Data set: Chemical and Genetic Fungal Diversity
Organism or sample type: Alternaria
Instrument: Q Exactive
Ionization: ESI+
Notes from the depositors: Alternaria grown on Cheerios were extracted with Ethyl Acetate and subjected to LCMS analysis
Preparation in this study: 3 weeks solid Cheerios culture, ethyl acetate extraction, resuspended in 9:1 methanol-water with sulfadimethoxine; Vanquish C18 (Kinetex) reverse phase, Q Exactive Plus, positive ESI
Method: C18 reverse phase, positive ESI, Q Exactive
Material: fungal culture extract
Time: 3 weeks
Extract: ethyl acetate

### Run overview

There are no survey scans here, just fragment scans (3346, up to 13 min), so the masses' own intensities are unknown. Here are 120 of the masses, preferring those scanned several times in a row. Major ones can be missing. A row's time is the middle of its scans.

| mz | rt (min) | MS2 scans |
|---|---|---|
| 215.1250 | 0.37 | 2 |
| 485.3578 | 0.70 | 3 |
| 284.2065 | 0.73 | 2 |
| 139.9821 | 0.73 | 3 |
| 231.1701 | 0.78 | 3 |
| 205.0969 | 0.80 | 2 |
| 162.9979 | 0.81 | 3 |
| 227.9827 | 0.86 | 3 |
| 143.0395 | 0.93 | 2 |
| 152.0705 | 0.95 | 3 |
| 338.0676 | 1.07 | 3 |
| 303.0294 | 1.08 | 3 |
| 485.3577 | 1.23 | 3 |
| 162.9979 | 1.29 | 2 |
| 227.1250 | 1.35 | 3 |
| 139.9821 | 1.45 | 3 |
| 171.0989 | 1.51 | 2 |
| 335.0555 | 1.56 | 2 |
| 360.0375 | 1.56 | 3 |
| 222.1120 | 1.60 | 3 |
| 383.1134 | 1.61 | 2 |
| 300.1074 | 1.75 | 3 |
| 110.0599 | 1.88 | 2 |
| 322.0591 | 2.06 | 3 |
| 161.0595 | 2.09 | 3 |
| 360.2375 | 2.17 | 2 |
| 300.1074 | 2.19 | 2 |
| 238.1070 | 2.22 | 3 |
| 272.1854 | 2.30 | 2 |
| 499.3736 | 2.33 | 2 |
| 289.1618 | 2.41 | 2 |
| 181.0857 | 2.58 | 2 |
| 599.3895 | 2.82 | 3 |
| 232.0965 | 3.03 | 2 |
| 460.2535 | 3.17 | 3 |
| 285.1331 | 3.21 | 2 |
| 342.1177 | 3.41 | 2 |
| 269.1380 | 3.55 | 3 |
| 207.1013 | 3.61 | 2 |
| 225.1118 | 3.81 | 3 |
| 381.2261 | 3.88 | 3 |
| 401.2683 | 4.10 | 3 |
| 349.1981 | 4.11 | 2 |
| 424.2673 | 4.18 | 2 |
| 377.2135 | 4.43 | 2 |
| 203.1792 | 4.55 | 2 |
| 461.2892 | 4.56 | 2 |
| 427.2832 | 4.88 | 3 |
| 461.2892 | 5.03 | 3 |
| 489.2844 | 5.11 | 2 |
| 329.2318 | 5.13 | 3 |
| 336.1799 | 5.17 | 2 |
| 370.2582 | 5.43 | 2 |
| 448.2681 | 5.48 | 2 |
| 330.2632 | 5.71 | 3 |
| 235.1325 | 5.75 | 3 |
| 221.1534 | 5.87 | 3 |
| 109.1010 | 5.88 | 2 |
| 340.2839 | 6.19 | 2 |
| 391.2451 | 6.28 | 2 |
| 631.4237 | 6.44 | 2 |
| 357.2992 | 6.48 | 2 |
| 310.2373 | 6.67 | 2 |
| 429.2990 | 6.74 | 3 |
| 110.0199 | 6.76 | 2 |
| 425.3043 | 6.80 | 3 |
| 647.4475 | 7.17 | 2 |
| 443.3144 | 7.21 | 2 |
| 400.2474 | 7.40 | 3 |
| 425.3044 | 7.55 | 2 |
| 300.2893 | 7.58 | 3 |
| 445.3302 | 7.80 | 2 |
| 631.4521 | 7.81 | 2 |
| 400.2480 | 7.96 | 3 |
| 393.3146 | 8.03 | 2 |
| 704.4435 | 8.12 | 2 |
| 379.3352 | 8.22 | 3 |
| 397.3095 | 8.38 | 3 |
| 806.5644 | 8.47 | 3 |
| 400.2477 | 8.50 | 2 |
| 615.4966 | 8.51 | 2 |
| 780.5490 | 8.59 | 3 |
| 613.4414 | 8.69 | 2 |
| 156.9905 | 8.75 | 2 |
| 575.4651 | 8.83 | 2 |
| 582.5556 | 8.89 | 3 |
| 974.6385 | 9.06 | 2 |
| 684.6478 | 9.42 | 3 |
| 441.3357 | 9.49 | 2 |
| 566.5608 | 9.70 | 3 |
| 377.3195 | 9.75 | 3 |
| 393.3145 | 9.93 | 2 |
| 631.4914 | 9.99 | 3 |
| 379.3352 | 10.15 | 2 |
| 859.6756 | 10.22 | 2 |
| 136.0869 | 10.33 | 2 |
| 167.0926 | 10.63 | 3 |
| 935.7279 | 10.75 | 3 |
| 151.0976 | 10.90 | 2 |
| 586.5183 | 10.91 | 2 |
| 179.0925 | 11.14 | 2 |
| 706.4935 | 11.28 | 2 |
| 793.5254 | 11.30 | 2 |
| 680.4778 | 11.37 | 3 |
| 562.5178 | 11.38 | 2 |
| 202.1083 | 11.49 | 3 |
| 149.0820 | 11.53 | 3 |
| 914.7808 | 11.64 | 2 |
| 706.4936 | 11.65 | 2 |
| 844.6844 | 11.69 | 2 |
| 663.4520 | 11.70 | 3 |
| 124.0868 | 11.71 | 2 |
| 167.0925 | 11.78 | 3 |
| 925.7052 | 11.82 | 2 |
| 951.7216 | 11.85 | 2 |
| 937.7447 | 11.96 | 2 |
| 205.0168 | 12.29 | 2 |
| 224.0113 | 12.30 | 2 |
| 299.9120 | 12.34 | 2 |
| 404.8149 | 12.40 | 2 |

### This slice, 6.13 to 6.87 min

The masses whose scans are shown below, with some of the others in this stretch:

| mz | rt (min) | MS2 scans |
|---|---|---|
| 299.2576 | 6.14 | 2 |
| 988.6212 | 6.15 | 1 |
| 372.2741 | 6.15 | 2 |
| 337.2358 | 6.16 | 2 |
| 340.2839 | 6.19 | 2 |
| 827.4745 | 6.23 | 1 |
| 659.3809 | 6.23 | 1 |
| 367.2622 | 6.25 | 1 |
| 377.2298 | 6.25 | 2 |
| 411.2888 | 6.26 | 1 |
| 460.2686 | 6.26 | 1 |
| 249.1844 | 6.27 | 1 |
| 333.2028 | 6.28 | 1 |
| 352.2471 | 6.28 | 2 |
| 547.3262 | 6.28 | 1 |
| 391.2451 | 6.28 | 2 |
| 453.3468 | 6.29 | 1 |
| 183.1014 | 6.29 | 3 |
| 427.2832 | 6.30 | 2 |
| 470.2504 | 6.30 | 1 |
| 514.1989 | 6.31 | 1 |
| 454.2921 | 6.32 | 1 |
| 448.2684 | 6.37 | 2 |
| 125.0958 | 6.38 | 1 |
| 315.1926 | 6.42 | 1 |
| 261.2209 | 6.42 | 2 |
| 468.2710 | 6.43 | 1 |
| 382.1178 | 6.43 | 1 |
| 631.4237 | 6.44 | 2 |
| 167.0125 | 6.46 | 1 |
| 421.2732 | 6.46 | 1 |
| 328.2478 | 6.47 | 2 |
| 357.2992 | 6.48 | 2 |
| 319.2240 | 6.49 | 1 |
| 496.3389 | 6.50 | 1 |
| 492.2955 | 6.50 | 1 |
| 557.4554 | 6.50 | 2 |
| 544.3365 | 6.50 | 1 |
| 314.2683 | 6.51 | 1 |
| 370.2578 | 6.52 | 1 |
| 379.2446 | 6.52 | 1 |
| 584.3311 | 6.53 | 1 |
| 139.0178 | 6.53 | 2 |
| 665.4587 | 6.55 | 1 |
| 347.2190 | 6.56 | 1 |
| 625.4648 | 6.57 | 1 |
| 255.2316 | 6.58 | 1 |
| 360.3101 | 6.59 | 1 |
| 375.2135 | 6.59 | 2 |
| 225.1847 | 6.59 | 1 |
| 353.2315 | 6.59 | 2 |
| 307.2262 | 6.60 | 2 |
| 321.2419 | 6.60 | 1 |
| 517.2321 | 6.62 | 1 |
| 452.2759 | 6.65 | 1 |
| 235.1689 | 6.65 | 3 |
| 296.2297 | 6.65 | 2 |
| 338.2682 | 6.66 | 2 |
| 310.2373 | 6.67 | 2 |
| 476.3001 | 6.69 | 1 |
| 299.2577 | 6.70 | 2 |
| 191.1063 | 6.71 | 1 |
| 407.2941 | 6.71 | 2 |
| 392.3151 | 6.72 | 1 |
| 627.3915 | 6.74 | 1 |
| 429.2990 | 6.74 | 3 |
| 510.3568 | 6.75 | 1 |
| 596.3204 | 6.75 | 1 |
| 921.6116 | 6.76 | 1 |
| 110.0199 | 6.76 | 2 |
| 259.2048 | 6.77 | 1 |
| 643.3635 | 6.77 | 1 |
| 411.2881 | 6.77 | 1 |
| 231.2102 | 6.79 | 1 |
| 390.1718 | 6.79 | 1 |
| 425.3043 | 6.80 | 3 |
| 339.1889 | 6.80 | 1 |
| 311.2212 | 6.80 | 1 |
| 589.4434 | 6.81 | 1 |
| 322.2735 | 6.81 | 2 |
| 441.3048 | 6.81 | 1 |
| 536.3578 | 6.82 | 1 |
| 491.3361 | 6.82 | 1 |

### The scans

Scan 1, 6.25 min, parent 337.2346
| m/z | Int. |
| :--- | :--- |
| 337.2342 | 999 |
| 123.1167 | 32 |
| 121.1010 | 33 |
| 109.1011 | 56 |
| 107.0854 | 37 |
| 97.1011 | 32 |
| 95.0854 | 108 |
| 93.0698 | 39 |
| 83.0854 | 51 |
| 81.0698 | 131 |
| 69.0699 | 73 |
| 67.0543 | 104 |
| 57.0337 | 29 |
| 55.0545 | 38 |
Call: Best ion formula, uncertain: C18H34NaO4+. (p = 0.53).
Peak assignments: m/z 55.0545 C4H7+ | m/z 57.0337 C3H5O+ | m/z 67.0543 C5H7+ | m/z 69.0699 C5H9+ | m/z 81.0698 C6H9+ | m/z 83.0854 C6H11+ | m/z 93.0698 C7H9+ | m/z 95.0854 C7H11+ | m/z 97.1011 C7H13+ | m/z 107.0854 C8H11+ | m/z 109.1011 C8H13+ | m/z 123.1167 C9H15+ | m/z 337.2342 C18H34NaO4+ (precursor)

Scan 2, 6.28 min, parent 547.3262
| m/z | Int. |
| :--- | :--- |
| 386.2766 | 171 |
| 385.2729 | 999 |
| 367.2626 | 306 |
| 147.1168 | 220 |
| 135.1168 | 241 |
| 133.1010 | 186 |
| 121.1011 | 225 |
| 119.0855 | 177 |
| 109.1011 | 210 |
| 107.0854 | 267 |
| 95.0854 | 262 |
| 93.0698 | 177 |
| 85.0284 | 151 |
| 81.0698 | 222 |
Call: Ion C31H47O8+, likely [M+H]+ of C31H46O8; structure open. (p = 0.84).
Peak assignments: m/z 81.0698 C6H9+ | m/z 85.0284 C4H5O2+ | m/z 93.0698 C7H9+ | m/z 95.0854 C7H11+ | m/z 107.0854 C8H11+ | m/z 109.1011 C8H13+ | m/z 119.0855 C9H11+ | m/z 133.1010 C10H13+ | m/z 135.1168 C10H15+ | m/z 147.1168 C11H15+ | m/z 367.2626 C25H35O2+ (C6H12O6 lost) | m/z 385.2729 C25H37O3+ (C6H10O5 lost)

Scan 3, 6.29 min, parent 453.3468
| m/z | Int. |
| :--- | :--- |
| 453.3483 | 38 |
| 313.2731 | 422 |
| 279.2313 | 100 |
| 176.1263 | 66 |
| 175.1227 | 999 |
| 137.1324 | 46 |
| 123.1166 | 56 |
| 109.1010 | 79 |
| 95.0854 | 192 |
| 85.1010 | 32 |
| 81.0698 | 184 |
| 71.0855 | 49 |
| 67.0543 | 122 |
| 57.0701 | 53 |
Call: Best ion formula, uncertain: C29H45N2O2+. A better scan would help confirm this. (p = 0.80).
Peak assignments: m/z 57.0701 C4H9+ | m/z 67.0543 C5H7+ | m/z 71.0855 C5H11+ | m/z 81.0698 C6H9+ | m/z 95.0854 C7H11+ | m/z 109.1010 C8H13+ | m/z 123.1166 C9H15+ | m/z 137.1324 C10H17+ | m/z 175.1227 C11H15N2+ | m/z 279.2313 C18H31O2+ (C11H14N2 lost) | m/z 453.3483 C29H45N2O2+ (precursor)

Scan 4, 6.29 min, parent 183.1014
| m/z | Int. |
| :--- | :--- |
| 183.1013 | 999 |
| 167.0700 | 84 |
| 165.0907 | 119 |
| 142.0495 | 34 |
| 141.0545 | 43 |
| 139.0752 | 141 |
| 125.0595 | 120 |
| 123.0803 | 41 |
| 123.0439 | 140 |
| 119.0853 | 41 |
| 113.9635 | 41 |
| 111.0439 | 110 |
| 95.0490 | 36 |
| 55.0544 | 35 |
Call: Ion C10H15O3+, likely [M+H]+ of C10H14O3; structure open. (p = 0.87).
Peak assignments: m/z 55.0544 C4H7+ (C6H8O3 lost) | m/z 95.0490 C6H7O+ (C4H8O2 lost) | m/z 111.0439 C6H7O2+ (C4H8O lost) | m/z 119.0853 C9H11+ (CH2O2 + H2O lost) | m/z 123.0439 C7H7O2+ (C3H8O lost) | m/z 123.0803 C8H11O+ (C2H4O2 lost) | m/z 125.0595 C7H9O2+ (C3H6O lost) | m/z 139.0752 C8H11O2+ (C2H4O lost) | m/z 141.0545 C7H9O3+ (C3H6 lost) | m/z 165.0907 C10H13O2+ (H2O lost) | m/z 167.0700 C9H11O3+ (CH4 lost) | m/z 183.1013 C10H15O3+ (precursor)

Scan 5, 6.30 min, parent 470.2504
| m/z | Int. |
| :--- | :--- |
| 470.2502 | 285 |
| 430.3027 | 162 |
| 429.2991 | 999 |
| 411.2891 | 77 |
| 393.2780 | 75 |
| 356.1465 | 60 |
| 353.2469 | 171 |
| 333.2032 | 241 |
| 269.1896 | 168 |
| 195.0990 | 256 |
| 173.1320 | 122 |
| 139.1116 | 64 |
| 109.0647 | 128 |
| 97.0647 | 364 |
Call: Best ion formula, uncertain: C25H37NNaO6+. Another ion of the same compound would help confirm this. (p = 0.76).
Peak assignments: m/z 97.0647 C6H9O+ | m/z 109.0647 C7H9O+ | m/z 139.1116 C9H15O+ | m/z 173.1320 C13H17+ | m/z 195.0990 C9H16NaO3+ | m/z 269.1896 C19H25O+ | m/z 333.2032 C18H30NaO4+ (C7H7NO2 lost) | m/z 353.2469 C24H33O2+ (CH4NNaO4 lost) | m/z 356.1465 C18H23NNaO5+ (C7H14O lost) | m/z 470.2502 C25H37NNaO6+ (precursor)

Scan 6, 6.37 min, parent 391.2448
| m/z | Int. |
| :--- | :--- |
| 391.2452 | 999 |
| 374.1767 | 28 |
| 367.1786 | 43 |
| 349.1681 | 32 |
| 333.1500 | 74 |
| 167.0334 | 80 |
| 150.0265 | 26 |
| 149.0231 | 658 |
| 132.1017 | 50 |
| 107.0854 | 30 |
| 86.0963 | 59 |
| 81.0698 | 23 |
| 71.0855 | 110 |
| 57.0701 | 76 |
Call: Ion C21H36NaO5+, likely [M+Na]+ of C21H36O5; structure open. A better scan would help confirm this. (p = 0.89).
Peak assignments: m/z 57.0701 C4H9+ | m/z 71.0855 C5H11+ | m/z 107.0854 C8H11+ | m/z 149.0231 C8H5O3+ | m/z 167.0334 C8H7O4+ | m/z 391.2452 C21H36NaO5+ (precursor)

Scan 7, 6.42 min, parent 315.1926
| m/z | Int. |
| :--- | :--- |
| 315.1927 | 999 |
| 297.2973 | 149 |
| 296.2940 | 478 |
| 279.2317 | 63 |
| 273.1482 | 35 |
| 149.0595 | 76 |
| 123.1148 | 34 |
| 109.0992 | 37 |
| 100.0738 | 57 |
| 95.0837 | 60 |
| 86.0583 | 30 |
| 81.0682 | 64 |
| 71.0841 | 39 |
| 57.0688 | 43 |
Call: Best ion formula, uncertain: C18H28NaO3+. A better scan would help confirm this.

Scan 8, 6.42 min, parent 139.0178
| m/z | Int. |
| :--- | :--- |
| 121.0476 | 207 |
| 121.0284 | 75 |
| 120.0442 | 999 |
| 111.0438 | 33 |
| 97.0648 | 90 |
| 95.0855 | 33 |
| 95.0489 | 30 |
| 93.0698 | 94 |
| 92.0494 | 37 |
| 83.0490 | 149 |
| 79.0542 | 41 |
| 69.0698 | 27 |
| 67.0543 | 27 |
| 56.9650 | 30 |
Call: Probably not a sample metabolite as such: calcium adduct ion, CaC4H7N2O+. A better scan would help confirm this. (p = 0.77)

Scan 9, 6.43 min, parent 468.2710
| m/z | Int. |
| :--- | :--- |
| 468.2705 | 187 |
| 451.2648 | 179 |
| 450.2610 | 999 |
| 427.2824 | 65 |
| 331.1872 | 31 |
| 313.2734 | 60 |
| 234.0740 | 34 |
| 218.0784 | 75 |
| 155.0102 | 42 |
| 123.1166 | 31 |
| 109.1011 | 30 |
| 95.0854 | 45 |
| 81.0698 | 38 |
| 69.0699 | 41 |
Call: Ion C26H39NNaO5+, likely [M+Na]+ of C26H39NO5; structure open. (p = 0.84).
Peak assignments: m/z 69.0699 C5H9+ | m/z 95.0854 C7H11+ | m/z 218.0784 C10H13NNaO3+ | m/z 450.2610 C26H37NNaO4+ (H2O lost) | m/z 468.2705 C26H39NNaO5+ (precursor)

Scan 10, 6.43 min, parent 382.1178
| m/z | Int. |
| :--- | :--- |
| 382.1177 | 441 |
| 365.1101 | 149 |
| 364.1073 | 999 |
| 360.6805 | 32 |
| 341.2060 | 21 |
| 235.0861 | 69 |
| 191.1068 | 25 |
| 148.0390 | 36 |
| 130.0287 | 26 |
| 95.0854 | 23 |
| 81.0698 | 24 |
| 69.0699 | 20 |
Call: Ion C23H16N3O3+, likely [M+H]+ of C23H15N3O3; structure open. (p = 0.90).
Peak assignments: m/z 235.0861 C15H11N2O+ (C8H5NO2 lost) | m/z 364.1073 C23H14N3O2+ (H2O lost) | m/z 382.1177 C23H16N3O3+ (precursor)

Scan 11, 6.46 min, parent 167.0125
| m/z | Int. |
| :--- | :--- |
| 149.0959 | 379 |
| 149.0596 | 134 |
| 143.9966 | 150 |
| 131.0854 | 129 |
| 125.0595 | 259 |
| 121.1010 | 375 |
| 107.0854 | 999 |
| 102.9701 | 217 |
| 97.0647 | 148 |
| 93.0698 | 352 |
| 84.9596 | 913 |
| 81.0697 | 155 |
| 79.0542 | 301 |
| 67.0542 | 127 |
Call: Reads as inorganic or metal-containing ion. A better scan would help confirm this. (p = 0.78)

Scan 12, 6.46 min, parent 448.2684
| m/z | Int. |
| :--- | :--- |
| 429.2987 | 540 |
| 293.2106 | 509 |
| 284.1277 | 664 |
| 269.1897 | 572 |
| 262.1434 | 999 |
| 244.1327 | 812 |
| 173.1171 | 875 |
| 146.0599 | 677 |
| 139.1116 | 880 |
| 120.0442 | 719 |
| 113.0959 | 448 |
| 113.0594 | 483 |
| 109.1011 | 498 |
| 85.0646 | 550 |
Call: Best ion formula, uncertain: C25H38NO6+. (p = 0.81).
Peak assignments: m/z 85.0646 C5H9O+ | m/z 109.1011 C8H13+ | m/z 113.0594 C6H9O2+ | m/z 113.0959 C7H13O+ | m/z 120.0442 C7H6NO+ | m/z 139.1116 C9H15O+ | m/z 146.0599 C9H8NO+ | m/z 173.1171 C9H17O3+ | m/z 244.1327 C15H18NO2+ | m/z 262.1434 C15H20NO3+ (C10H18O3 lost) | m/z 269.1897 C19H25O+ (C6H13NO5 lost) | m/z 293.2106 C18H29O3+ (C7H9NO3 lost)

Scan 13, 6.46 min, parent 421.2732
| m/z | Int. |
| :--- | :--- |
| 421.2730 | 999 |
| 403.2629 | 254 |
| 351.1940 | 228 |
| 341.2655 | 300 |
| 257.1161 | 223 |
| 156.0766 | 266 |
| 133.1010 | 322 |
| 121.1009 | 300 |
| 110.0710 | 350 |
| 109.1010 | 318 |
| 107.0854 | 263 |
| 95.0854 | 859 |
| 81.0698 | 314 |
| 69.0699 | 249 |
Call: Ion formula C28H37O3+; adduct and structure open. A better scan would help confirm this. (p = 0.97).
Peak assignments: m/z 69.0699 C5H9+ | m/z 81.0698 C6H9+ | m/z 95.0854 C7H11+ | m/z 107.0854 C8H11+ | m/z 109.1010 C8H13+ | m/z 133.1010 C10H13+ | m/z 257.1161 C16H17O3+ (C12H20 lost) | m/z 351.1940 C23H27O3+ (C5H10 lost) | m/z 403.2629 C28H35O2+ (H2O lost) | m/z 421.2730 C28H37O3+ (precursor)

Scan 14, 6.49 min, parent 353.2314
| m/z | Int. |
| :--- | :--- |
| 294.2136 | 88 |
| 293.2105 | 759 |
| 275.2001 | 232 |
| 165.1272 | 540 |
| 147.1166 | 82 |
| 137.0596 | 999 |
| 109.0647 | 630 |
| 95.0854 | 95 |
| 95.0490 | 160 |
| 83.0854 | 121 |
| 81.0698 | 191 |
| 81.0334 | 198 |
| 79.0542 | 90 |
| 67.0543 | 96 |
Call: Ion C20H33O5+, likely [M+H]+ of C20H32O5; structure open. (p = 0.84).
Peak assignments: m/z 67.0543 C5H7+ | m/z 79.0542 C6H7+ | m/z 81.0334 C5H5O+ | m/z 81.0698 C6H9+ | m/z 83.0854 C6H11+ | m/z 95.0490 C6H7O+ | m/z 95.0854 C7H11+ | m/z 109.0647 C7H9O+ | m/z 137.0596 C8H9O2+ | m/z 147.1166 C11H15+ | m/z 165.1272 C11H17O+ (C9H16O4 lost) | m/z 275.2001 C18H27O2+ (C2H6O3 lost) | m/z 293.2105 C18H29O3+ (C2H4O2 lost)

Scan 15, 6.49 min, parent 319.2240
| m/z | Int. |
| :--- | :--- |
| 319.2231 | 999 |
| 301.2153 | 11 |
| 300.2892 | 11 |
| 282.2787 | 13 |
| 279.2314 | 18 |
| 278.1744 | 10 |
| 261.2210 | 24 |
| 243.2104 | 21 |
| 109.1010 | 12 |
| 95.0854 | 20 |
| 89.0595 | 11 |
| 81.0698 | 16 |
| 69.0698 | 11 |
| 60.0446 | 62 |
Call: Ion formula C18H32NaO3+; adduct and structure open. Another ion of the same compound would help confirm this. (p = 0.98).
Peak assignments: m/z 69.0698 C5H9+ | m/z 81.0698 C6H9+ | m/z 95.0854 C7H11+ | m/z 109.1010 C8H13+ | m/z 243.2104 C18H27+ | m/z 261.2210 C18H29O+ | m/z 279.2314 C18H31O2+ (HNaO lost) | m/z 319.2231 C18H32NaO3+ (precursor)

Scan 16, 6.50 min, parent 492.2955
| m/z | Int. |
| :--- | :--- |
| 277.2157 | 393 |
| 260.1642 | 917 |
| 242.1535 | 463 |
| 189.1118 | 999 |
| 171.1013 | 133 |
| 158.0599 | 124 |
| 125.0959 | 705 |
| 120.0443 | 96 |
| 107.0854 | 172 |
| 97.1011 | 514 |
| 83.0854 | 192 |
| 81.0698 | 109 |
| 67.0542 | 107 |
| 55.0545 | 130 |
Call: Best ion formula, uncertain: C27H42NO7+. Another ion of the same compound would help confirm this. (p = 0.67).
Peak assignments: m/z 55.0545 C4H7+ | m/z 67.0542 C5H7+ | m/z 81.0698 C6H9+ | m/z 83.0854 C6H11+ | m/z 97.1011 C7H13+ | m/z 107.0854 C8H11+ | m/z 120.0443 C7H6NO+ | m/z 125.0959 C8H13O+ | m/z 158.0599 C10H8NO+ | m/z 171.1013 C9H15O3+ | m/z 189.1118 C9H17O4+ | m/z 242.1535 C16H20NO+ | m/z 260.1642 C16H22NO2+ | m/z 277.2157 C18H29O2+

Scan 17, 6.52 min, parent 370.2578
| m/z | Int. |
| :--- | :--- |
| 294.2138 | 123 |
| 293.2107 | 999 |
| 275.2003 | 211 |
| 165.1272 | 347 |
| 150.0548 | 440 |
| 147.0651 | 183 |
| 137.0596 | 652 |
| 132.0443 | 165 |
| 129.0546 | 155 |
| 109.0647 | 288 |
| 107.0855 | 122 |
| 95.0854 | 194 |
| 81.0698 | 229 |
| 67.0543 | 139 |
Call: Appears at about the same time as scan 14, and the two masses fit one molecule, C20H32O5, as [M+H]+ there and [M+NH4]+ here. The ion is then C20H36NO5+.
Peak assignments: m/z 67.0543 C5H7+ | m/z 81.0698 C6H9+ | m/z 95.0854 C7H11+ | m/z 107.0855 C8H11+ | m/z 109.0647 C7H9O+ | m/z 129.0546 C6H9O3+ | m/z 137.0596 C8H9O2+ | m/z 147.0651 C6H11O4+ | m/z 150.0548 C8H8NO2+ | m/z 165.1272 C11H17O+ | m/z 275.2003 C18H27O2+ | m/z 293.2107 C18H29O3+ (C2H7NO2 lost)

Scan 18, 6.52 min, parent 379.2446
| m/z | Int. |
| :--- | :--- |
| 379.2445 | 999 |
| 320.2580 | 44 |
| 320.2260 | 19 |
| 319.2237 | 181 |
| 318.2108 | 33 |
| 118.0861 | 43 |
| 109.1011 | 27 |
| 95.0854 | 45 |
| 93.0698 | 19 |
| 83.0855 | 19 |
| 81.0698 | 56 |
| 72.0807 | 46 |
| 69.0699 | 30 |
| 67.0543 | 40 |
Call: Ion C20H36NaO5+, likely [M+Na]+ of C20H36O5; structure open. A better scan would help confirm this. (p = 0.91).
Peak assignments: m/z 67.0543 C5H7+ | m/z 69.0699 C5H9+ | m/z 81.0698 C6H9+ | m/z 83.0855 C6H11+ | m/z 93.0698 C7H9+ | m/z 95.0854 C7H11+ | m/z 109.1011 C8H13+ | m/z 319.2237 C18H32NaO3+ (C2H4O2 lost) | m/z 379.2445 C20H36NaO5+ (precursor)

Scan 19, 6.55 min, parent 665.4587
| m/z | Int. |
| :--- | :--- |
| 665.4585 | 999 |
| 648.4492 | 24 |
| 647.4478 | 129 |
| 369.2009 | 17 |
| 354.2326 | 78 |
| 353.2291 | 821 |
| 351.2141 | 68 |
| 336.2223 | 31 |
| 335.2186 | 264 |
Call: Ion C36H66NaO9+, likely [M+Na]+ of C36H66O9; structure open. (p = 0.93). Class: Fatty Acyls.
Peak assignments: m/z 335.2186 C18H32NaO4+ | m/z 351.2141 C18H32NaO5+ | m/z 353.2291 C18H34NaO5+ | m/z 647.4478 C36H64NaO8+ (H2O lost) | m/z 665.4585 C36H66NaO9+ (precursor)

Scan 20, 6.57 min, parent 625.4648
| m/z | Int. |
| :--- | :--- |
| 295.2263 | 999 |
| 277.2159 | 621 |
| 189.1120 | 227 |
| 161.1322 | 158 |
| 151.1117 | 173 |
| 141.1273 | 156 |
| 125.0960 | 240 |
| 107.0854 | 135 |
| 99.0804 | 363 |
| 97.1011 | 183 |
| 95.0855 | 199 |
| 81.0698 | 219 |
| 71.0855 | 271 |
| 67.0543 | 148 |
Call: Ion formula C36H65O8+; adduct and structure open. (p = 0.98).
Peak assignments: m/z 67.0543 C5H7+ | m/z 71.0855 C5H11+ | m/z 81.0698 C6H9+ | m/z 95.0855 C7H11+ | m/z 97.1011 C7H13+ | m/z 99.0804 C6H11O+ | m/z 107.0854 C8H11+ | m/z 125.0960 C8H13O+ | m/z 141.1273 C9H17O+ | m/z 151.1117 C10H15O+ | m/z 161.1322 C12H17+ | m/z 189.1120 C9H17O4+ | m/z 277.2159 C18H29O2+ | m/z 295.2263 C18H31O3+

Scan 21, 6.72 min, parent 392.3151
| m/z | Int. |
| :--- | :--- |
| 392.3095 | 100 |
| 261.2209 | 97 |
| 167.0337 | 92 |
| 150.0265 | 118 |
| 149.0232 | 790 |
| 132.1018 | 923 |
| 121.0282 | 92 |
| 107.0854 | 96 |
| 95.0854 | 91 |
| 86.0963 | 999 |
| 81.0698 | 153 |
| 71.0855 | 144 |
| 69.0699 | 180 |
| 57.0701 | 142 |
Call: Ion C24H42NO3+, likely [M+H]+ of C24H41NO3; structure open. (p = 0.95).
Peak assignments: m/z 57.0701 C4H9+ | m/z 69.0699 C5H9+ | m/z 71.0855 C5H11+ | m/z 81.0698 C6H9+ | m/z 86.0963 C5H12N+ | m/z 95.0854 C7H11+ | m/z 107.0854 C8H11+ | m/z 121.0282 C7H5O2+ | m/z 132.1018 C6H14NO2+ | m/z 149.0232 C8H5O3+ | m/z 261.2209 C18H29O+ (C6H13NO2 lost)

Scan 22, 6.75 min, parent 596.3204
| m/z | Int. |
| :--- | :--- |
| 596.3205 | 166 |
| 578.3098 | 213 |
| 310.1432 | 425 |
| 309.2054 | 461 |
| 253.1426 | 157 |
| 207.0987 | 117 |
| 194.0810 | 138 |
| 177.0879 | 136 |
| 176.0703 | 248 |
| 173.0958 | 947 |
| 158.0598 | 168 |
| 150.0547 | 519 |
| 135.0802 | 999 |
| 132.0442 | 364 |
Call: Ion C34H46NO8+, likely [M+H]+ of C34H45NO8; structure open. (p = 0.99). Class: Benzene and substituted derivatives.
Peak assignments: m/z 132.0442 C8H6NO+ | m/z 135.0802 C9H11O+ | m/z 150.0547 C8H8NO2+ | m/z 158.0598 C10H8NO+ | m/z 173.0958 C12H13O+ | m/z 176.0703 C10H10NO2+ | m/z 194.0810 C10H12NO3+ | m/z 253.1426 C14H21O4+ | m/z 309.2054 C18H29O4+ | m/z 310.1432 C19H20NO3+ | m/z 578.3098 C34H44NO7+ (H2O lost) | m/z 596.3205 C34H46NO8+ (precursor)

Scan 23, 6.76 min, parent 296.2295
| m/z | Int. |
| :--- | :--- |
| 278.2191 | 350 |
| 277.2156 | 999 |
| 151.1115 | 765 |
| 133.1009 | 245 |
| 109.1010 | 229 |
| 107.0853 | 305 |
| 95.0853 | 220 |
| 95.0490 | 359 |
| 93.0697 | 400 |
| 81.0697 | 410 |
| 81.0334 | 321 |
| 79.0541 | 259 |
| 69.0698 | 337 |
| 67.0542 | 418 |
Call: Tentatively the lipid FA 18:3;O (C18H30O3, [M+H]+). The selected precursor is its M+1 isotope peak. (p = 0.52)

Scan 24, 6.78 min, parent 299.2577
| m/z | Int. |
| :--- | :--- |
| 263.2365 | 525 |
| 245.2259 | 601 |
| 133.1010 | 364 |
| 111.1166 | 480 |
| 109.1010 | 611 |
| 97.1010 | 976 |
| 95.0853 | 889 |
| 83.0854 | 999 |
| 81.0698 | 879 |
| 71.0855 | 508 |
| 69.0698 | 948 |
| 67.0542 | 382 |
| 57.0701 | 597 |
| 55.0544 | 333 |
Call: Ion formula C18H35O3+; adduct and structure open. (p = 1.00).
Peak assignments: m/z 55.0544 C4H7+ | m/z 57.0701 C4H9+ | m/z 67.0542 C5H7+ | m/z 69.0698 C5H9+ | m/z 71.0855 C5H11+ | m/z 81.0698 C6H9+ | m/z 83.0854 C6H11+ | m/z 95.0853 C7H11+ | m/z 97.1010 C7H13+ | m/z 109.1010 C8H13+ (C10H22O3 lost) | m/z 111.1166 C8H15+ (C10H20O3 lost) | m/z 133.1010 C10H13+ | m/z 245.2259 C18H29+ (3 H2O lost) | m/z 263.2365 C18H31O+ (2 H2O lost)

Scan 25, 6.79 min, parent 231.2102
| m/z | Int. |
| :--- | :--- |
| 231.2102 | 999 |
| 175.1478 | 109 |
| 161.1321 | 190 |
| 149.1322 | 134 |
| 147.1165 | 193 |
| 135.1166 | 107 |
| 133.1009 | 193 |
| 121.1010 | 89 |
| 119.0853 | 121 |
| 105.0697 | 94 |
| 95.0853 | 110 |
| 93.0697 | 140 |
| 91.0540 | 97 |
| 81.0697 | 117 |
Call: Ion formula C17H27+; adduct and structure open. (p = 1.00).
Peak assignments: m/z 81.0697 C6H9+ (C11H18 lost) | m/z 91.0540 C7H7+ (C10H20 lost) | m/z 93.0697 C7H9+ (C10H18 lost) | m/z 95.0853 C7H11+ (C10H16 lost) | m/z 105.0697 C8H9+ (C9H18 lost) | m/z 119.0853 C9H11+ (C8H16 lost) | m/z 133.1009 C10H13+ (C7H14 lost) | m/z 135.1166 C10H15+ (C7H12 lost) | m/z 147.1165 C11H15+ (C6H12 lost) | m/z 149.1322 C11H17+ (C6H10 lost) | m/z 161.1321 C12H17+ (C5H10 lost) | m/z 175.1478 C13H19+ (C4H8 lost) | m/z 231.2102 C17H27+ (precursor)

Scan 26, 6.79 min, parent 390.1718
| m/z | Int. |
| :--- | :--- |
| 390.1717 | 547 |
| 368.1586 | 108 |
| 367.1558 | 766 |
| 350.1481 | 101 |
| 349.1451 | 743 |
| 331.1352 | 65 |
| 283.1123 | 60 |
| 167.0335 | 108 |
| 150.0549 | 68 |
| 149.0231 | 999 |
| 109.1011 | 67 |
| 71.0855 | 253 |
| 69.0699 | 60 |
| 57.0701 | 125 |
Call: Low-mass fragments fit 109.1011 C8H13+, 71.0855 C5H11+, 69.0699 C5H9+, 57.0701 C4H9+. Formula: undetermined. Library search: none.

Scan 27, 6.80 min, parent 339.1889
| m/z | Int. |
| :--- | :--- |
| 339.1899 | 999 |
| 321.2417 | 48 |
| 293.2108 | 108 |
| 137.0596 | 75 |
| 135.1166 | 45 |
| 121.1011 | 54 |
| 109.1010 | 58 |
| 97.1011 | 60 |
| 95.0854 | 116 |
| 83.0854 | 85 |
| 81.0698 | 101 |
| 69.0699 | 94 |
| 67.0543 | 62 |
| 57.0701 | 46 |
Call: Low-mass fragments fit 137.0596 C8H9O2+, 135.1166 C10H15+, 109.1010 C8H13+, 97.1011 C7H13+, 95.0854 C7H11+, 83.0854 C6H11+, 81.0698 C6H9+, 69.0699 C5H9+, 67.0543 C5H7+, 57.0701 C4H9+. Formula: undetermined. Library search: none.

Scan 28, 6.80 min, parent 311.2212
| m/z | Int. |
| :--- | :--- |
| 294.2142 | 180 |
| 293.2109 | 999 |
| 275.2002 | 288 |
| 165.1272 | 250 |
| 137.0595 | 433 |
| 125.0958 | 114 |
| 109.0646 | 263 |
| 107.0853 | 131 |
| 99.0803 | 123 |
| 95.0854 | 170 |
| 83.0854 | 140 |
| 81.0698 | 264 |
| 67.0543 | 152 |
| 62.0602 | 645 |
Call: Ion C18H31O4+, likely [M+H]+ of C18H30O4; structure open. (p = 0.84).
Peak assignments: m/z 67.0543 C5H7+ | m/z 81.0698 C6H9+ | m/z 83.0854 C6H11+ | m/z 95.0854 C7H11+ | m/z 99.0803 C6H11O+ | m/z 107.0853 C8H11+ | m/z 109.0646 C7H9O+ | m/z 125.0958 C8H13O+ (C10H18O3 lost) | m/z 137.0595 C8H9O2+ (C10H22O2 lost) | m/z 165.1272 C11H17O+ (C7H14O3 lost) | m/z 275.2002 C18H27O2+ (2 H2O lost) | m/z 293.2109 C18H29O3+ (H2O lost)

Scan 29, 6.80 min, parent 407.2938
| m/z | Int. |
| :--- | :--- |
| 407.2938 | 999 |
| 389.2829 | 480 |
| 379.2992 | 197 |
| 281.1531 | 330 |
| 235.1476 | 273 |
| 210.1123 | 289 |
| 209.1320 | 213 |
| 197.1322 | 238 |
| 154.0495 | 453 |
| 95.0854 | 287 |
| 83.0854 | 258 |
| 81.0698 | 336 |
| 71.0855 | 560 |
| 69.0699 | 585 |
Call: Level 4: C28H39O2+.
Peak assignments: m/z 69.0699 C5H9+ | m/z 71.0855 C5H11+ | m/z 81.0698 C6H9+ | m/z 83.0854 C6H11+ | m/z 95.0854 C7H11+ | m/z 197.1322 C15H17+ | m/z 209.1320 C16H17+ (C12H22O2 lost) | m/z 235.1476 C18H19+ (C10H20O2 lost) | m/z 281.1531 C19H21O2+ (C9H18 lost) | m/z 379.2992 C27H39O+ (CO lost) | m/z 389.2829 C28H37O+ (H2O lost) | m/z 407.2938 C28H39O2+ (precursor)

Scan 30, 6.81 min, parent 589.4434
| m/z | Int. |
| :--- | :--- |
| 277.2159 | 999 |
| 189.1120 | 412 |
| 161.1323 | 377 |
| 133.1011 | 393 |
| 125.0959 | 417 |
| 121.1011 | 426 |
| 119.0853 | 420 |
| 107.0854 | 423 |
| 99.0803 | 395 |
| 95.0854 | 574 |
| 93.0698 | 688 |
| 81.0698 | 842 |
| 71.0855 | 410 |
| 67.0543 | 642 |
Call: Ion formula C36H61O6+; adduct and structure open. (p = 0.99).
Peak assignments: m/z 67.0543 C5H7+ | m/z 71.0855 C5H11+ | m/z 81.0698 C6H9+ | m/z 93.0698 C7H9+ | m/z 95.0854 C7H11+ | m/z 99.0803 C6H11O+ | m/z 107.0854 C8H11+ | m/z 119.0853 C9H11+ | m/z 125.0959 C8H13O+ | m/z 133.1011 C10H13+ | m/z 161.1323 C12H17+ | m/z 189.1120 C9H17O4+ | m/z 277.2159 C18H29O2+

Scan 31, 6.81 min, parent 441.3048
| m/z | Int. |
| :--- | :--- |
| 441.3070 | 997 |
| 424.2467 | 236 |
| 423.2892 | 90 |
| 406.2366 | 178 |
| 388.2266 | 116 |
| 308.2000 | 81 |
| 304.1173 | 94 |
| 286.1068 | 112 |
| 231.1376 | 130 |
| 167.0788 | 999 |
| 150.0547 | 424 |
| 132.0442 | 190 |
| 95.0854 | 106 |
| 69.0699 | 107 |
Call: Low-mass fragments fit 95.0854 C7H11+, 69.0699 C5H9+. Formula: undetermined. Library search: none.

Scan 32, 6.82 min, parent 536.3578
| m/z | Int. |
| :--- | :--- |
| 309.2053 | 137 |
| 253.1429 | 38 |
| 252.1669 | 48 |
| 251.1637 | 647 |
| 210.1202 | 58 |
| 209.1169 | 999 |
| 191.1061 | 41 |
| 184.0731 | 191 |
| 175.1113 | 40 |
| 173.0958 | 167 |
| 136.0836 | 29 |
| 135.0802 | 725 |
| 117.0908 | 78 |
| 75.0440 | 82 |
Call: Ion C30H50NO7+, likely [M+NH4]+ of C30H46O7; structure open. (p = 0.97).
Peak assignments: m/z 75.0440 C3H7O2+ | m/z 117.0908 C6H13O2+ | m/z 135.0802 C9H11O+ | m/z 173.0958 C12H13O+ | m/z 191.1061 C12H15O2+ | m/z 209.1169 C12H17O3+ | m/z 251.1637 C15H23O3+ | m/z 309.2053 C18H29O4+

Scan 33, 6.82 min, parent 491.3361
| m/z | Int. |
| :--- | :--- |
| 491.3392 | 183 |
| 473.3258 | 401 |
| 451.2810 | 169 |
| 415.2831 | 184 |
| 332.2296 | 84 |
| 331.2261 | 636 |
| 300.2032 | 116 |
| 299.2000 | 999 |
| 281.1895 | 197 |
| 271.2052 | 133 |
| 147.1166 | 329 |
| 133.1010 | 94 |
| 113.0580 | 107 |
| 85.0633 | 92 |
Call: Ion C29H47O6+, likely [M+H]+ of C29H46O6; structure open. (p = 0.81).
Peak assignments: m/z 133.1010 C10H13+ | m/z 147.1166 C11H15+ | m/z 271.2052 C19H27O+ | m/z 299.2000 C20H27O2+ (C9H20O4 lost) | m/z 331.2261 C21H31O3+ (C8H16O3 lost) | m/z 415.2831 C26H39O4+ (C3H8O2 lost) | m/z 473.3258 C29H45O5+ (H2O lost) | m/z 491.3392 C29H47O6+ (precursor)

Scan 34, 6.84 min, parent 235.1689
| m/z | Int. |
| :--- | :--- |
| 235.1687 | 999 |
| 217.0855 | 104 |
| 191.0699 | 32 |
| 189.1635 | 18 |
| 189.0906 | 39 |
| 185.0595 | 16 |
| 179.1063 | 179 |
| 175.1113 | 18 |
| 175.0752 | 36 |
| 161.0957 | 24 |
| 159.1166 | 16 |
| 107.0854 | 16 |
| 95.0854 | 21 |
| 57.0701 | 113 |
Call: Ion C15H23O2+, likely [M+H]+ of C15H22O2; structure open. (p = 0.96).
Candidates for C15H22O2 [M+H]+, with the chance of each: 3,5-Ditert-butyl-4-hydroxybenzaldehyde, CC(C)(C)c1cc(C=O)cc(C(C)(C)C)c1O, p=0.38 | 3,5-Di-tert-butylsalicylaldehyde, CC(C)(C)c1cc(C=O)c(O)c(C(C)(C)C)c1, p=0.19 | 3,5-Di-tert-butylbenzoic acid, CC(C)(C)c1cc(C(=O)O)cc(C(C)(C)C)c1, p=0.04 | none of these, p=0.39
Peak assignments: m/z 57.0701 C4H9+ (C11H14O2 lost) | m/z 95.0854 C7H11+ (C8H12O2 lost) | m/z 107.0854 C8H11+ (C7H12O2 lost) | m/z 159.1166 C12H15+ (C3H8O2 lost) | m/z 161.0957 C11H13O+ (C4H10O lost) | m/z 175.1113 C12H15O+ (C3H8O lost) | m/z 179.1063 C11H15O2+ (C4H8 lost) | m/z 189.1635 C14H21+ (CH2O2 lost) | m/z 235.1687 C15H23O2+ (precursor)

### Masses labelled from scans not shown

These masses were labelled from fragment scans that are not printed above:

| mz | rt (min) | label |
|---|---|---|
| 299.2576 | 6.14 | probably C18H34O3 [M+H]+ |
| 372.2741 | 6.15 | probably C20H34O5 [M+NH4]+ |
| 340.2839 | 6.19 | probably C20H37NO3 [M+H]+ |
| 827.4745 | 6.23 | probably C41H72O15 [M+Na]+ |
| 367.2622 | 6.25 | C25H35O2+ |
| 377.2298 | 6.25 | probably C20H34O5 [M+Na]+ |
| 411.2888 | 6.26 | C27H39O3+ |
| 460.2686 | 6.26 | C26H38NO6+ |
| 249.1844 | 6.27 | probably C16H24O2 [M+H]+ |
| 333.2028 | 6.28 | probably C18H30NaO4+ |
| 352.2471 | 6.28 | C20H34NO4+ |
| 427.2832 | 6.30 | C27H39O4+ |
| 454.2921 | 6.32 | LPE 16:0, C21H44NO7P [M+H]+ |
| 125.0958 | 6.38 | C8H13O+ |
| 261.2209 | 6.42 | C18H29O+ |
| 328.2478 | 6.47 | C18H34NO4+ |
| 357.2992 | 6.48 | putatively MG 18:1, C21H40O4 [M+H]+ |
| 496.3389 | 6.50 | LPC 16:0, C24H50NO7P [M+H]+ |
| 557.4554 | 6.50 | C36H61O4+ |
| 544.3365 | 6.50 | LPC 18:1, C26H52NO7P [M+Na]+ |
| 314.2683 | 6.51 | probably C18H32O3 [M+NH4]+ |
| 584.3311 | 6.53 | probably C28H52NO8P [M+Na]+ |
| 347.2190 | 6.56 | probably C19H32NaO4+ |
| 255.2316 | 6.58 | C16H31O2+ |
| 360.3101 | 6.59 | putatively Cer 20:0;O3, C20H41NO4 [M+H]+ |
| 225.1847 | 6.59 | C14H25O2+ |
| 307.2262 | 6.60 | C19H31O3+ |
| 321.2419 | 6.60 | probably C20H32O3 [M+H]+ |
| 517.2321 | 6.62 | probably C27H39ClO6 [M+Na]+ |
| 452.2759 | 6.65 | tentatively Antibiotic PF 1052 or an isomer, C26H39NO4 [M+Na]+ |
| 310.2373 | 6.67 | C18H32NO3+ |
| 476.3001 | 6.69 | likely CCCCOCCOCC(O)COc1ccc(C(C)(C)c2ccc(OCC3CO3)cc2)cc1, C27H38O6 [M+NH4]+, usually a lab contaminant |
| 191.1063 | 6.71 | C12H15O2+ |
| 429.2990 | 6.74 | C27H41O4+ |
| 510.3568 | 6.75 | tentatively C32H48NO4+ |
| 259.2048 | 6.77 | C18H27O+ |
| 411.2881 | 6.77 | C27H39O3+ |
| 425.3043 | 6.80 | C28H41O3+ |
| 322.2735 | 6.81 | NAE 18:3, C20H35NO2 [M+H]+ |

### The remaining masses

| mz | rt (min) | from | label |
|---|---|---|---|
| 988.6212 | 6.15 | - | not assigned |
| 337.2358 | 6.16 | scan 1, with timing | tentatively C18H34NaO4+, though it may just be [M+H-H2O]+ of the molecule that gives 372.2741 (C20H34O5) |
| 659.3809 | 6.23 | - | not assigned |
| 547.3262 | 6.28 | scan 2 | probably C31H46O8 [M+H]+ |
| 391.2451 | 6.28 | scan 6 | probably C21H36O5 [M+Na]+ |
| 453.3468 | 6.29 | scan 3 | tentatively C29H45N2O2+ |
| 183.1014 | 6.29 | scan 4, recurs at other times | probably C10H14O3 [M+H]+ (perhaps background, or a peak's tail) |
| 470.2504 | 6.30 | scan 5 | tentatively C25H37NNaO6+ |
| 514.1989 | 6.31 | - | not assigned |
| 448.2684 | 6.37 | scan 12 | tentatively C25H38NO6+ |
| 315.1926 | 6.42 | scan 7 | tentatively C18H28NaO3+ |
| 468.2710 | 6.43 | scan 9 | probably C26H39NO5 [M+Na]+ |
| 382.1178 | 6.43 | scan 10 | probably C23H15N3O3 [M+H]+ |
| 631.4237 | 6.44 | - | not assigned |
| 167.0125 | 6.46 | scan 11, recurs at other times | probably an inorganic or metal-containing ion (perhaps background, or a peak's tail) |
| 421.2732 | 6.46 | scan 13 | probably C28H37O3+ |
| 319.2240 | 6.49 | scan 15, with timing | probably [M+Na]+ of the molecule that gives 314.2683 (C18H32O3) |
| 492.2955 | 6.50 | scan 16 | tentatively C27H42NO7+ |
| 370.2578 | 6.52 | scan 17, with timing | probably [M+NH4]+ of the molecule that gives 353.2315 (C20H32O5) |
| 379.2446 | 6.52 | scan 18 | probably C20H36O5 [M+Na]+ |
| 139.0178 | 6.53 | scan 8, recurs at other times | probably a calcium adduct ion (perhaps background, or a peak's tail) |
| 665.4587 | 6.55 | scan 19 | probably C36H66O9 [M+Na]+ |
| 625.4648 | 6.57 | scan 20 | C36H65O8+ |
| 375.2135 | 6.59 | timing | probably [M+Na]+ of the molecule that gives 353.2315 (C20H32O5) |
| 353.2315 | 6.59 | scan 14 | probably C20H32O5 [M+H]+ |
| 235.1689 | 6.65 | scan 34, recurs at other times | probably C15H22O2 [M+H]+ (perhaps background, or a peak's tail) |
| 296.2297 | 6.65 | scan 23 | perhaps an isotope peak of C18H31O3+ |
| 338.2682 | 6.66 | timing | probably [M+NH4]+ of the molecule that gives 321.2419 (C20H32O3) |
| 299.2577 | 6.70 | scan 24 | C18H35O3+ |
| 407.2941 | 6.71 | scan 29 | C28H39O2+ |
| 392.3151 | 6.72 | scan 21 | probably C24H41NO3 [M+H]+ |
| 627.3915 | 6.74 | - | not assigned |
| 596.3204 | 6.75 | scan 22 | probably C34H45NO8 [M+H]+ |
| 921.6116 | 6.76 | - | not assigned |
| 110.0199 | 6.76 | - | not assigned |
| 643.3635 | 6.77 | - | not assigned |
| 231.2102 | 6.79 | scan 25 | C17H27+ |
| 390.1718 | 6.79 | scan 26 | not assigned |
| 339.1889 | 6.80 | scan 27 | not assigned |
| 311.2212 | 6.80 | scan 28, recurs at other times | probably C18H30O4 [M+H]+ (perhaps background, or a peak's tail) |
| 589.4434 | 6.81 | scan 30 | C36H61O6+ |
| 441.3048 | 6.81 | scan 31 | not assigned |
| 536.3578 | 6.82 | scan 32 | probably C30H46O7 [M+NH4]+ |
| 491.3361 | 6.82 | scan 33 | probably C29H46O6 [M+H]+ |

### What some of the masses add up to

- At 6.51 min, 2 masses probably come from one molecule, C18H32O3: 314.2683 [M+NH4]+ and 319.2240 [M+Na]+.
- At 6.59 min, 3 masses probably come from one molecule, C20H32O5: 353.2315 [M+H]+, 375.2135 [M+Na]+ and 370.2578 [M+NH4]+.
- At 6.60 min, 2 masses probably come from one molecule, C20H32O3: 321.2419 [M+H]+ and 338.2682 [M+NH4]+.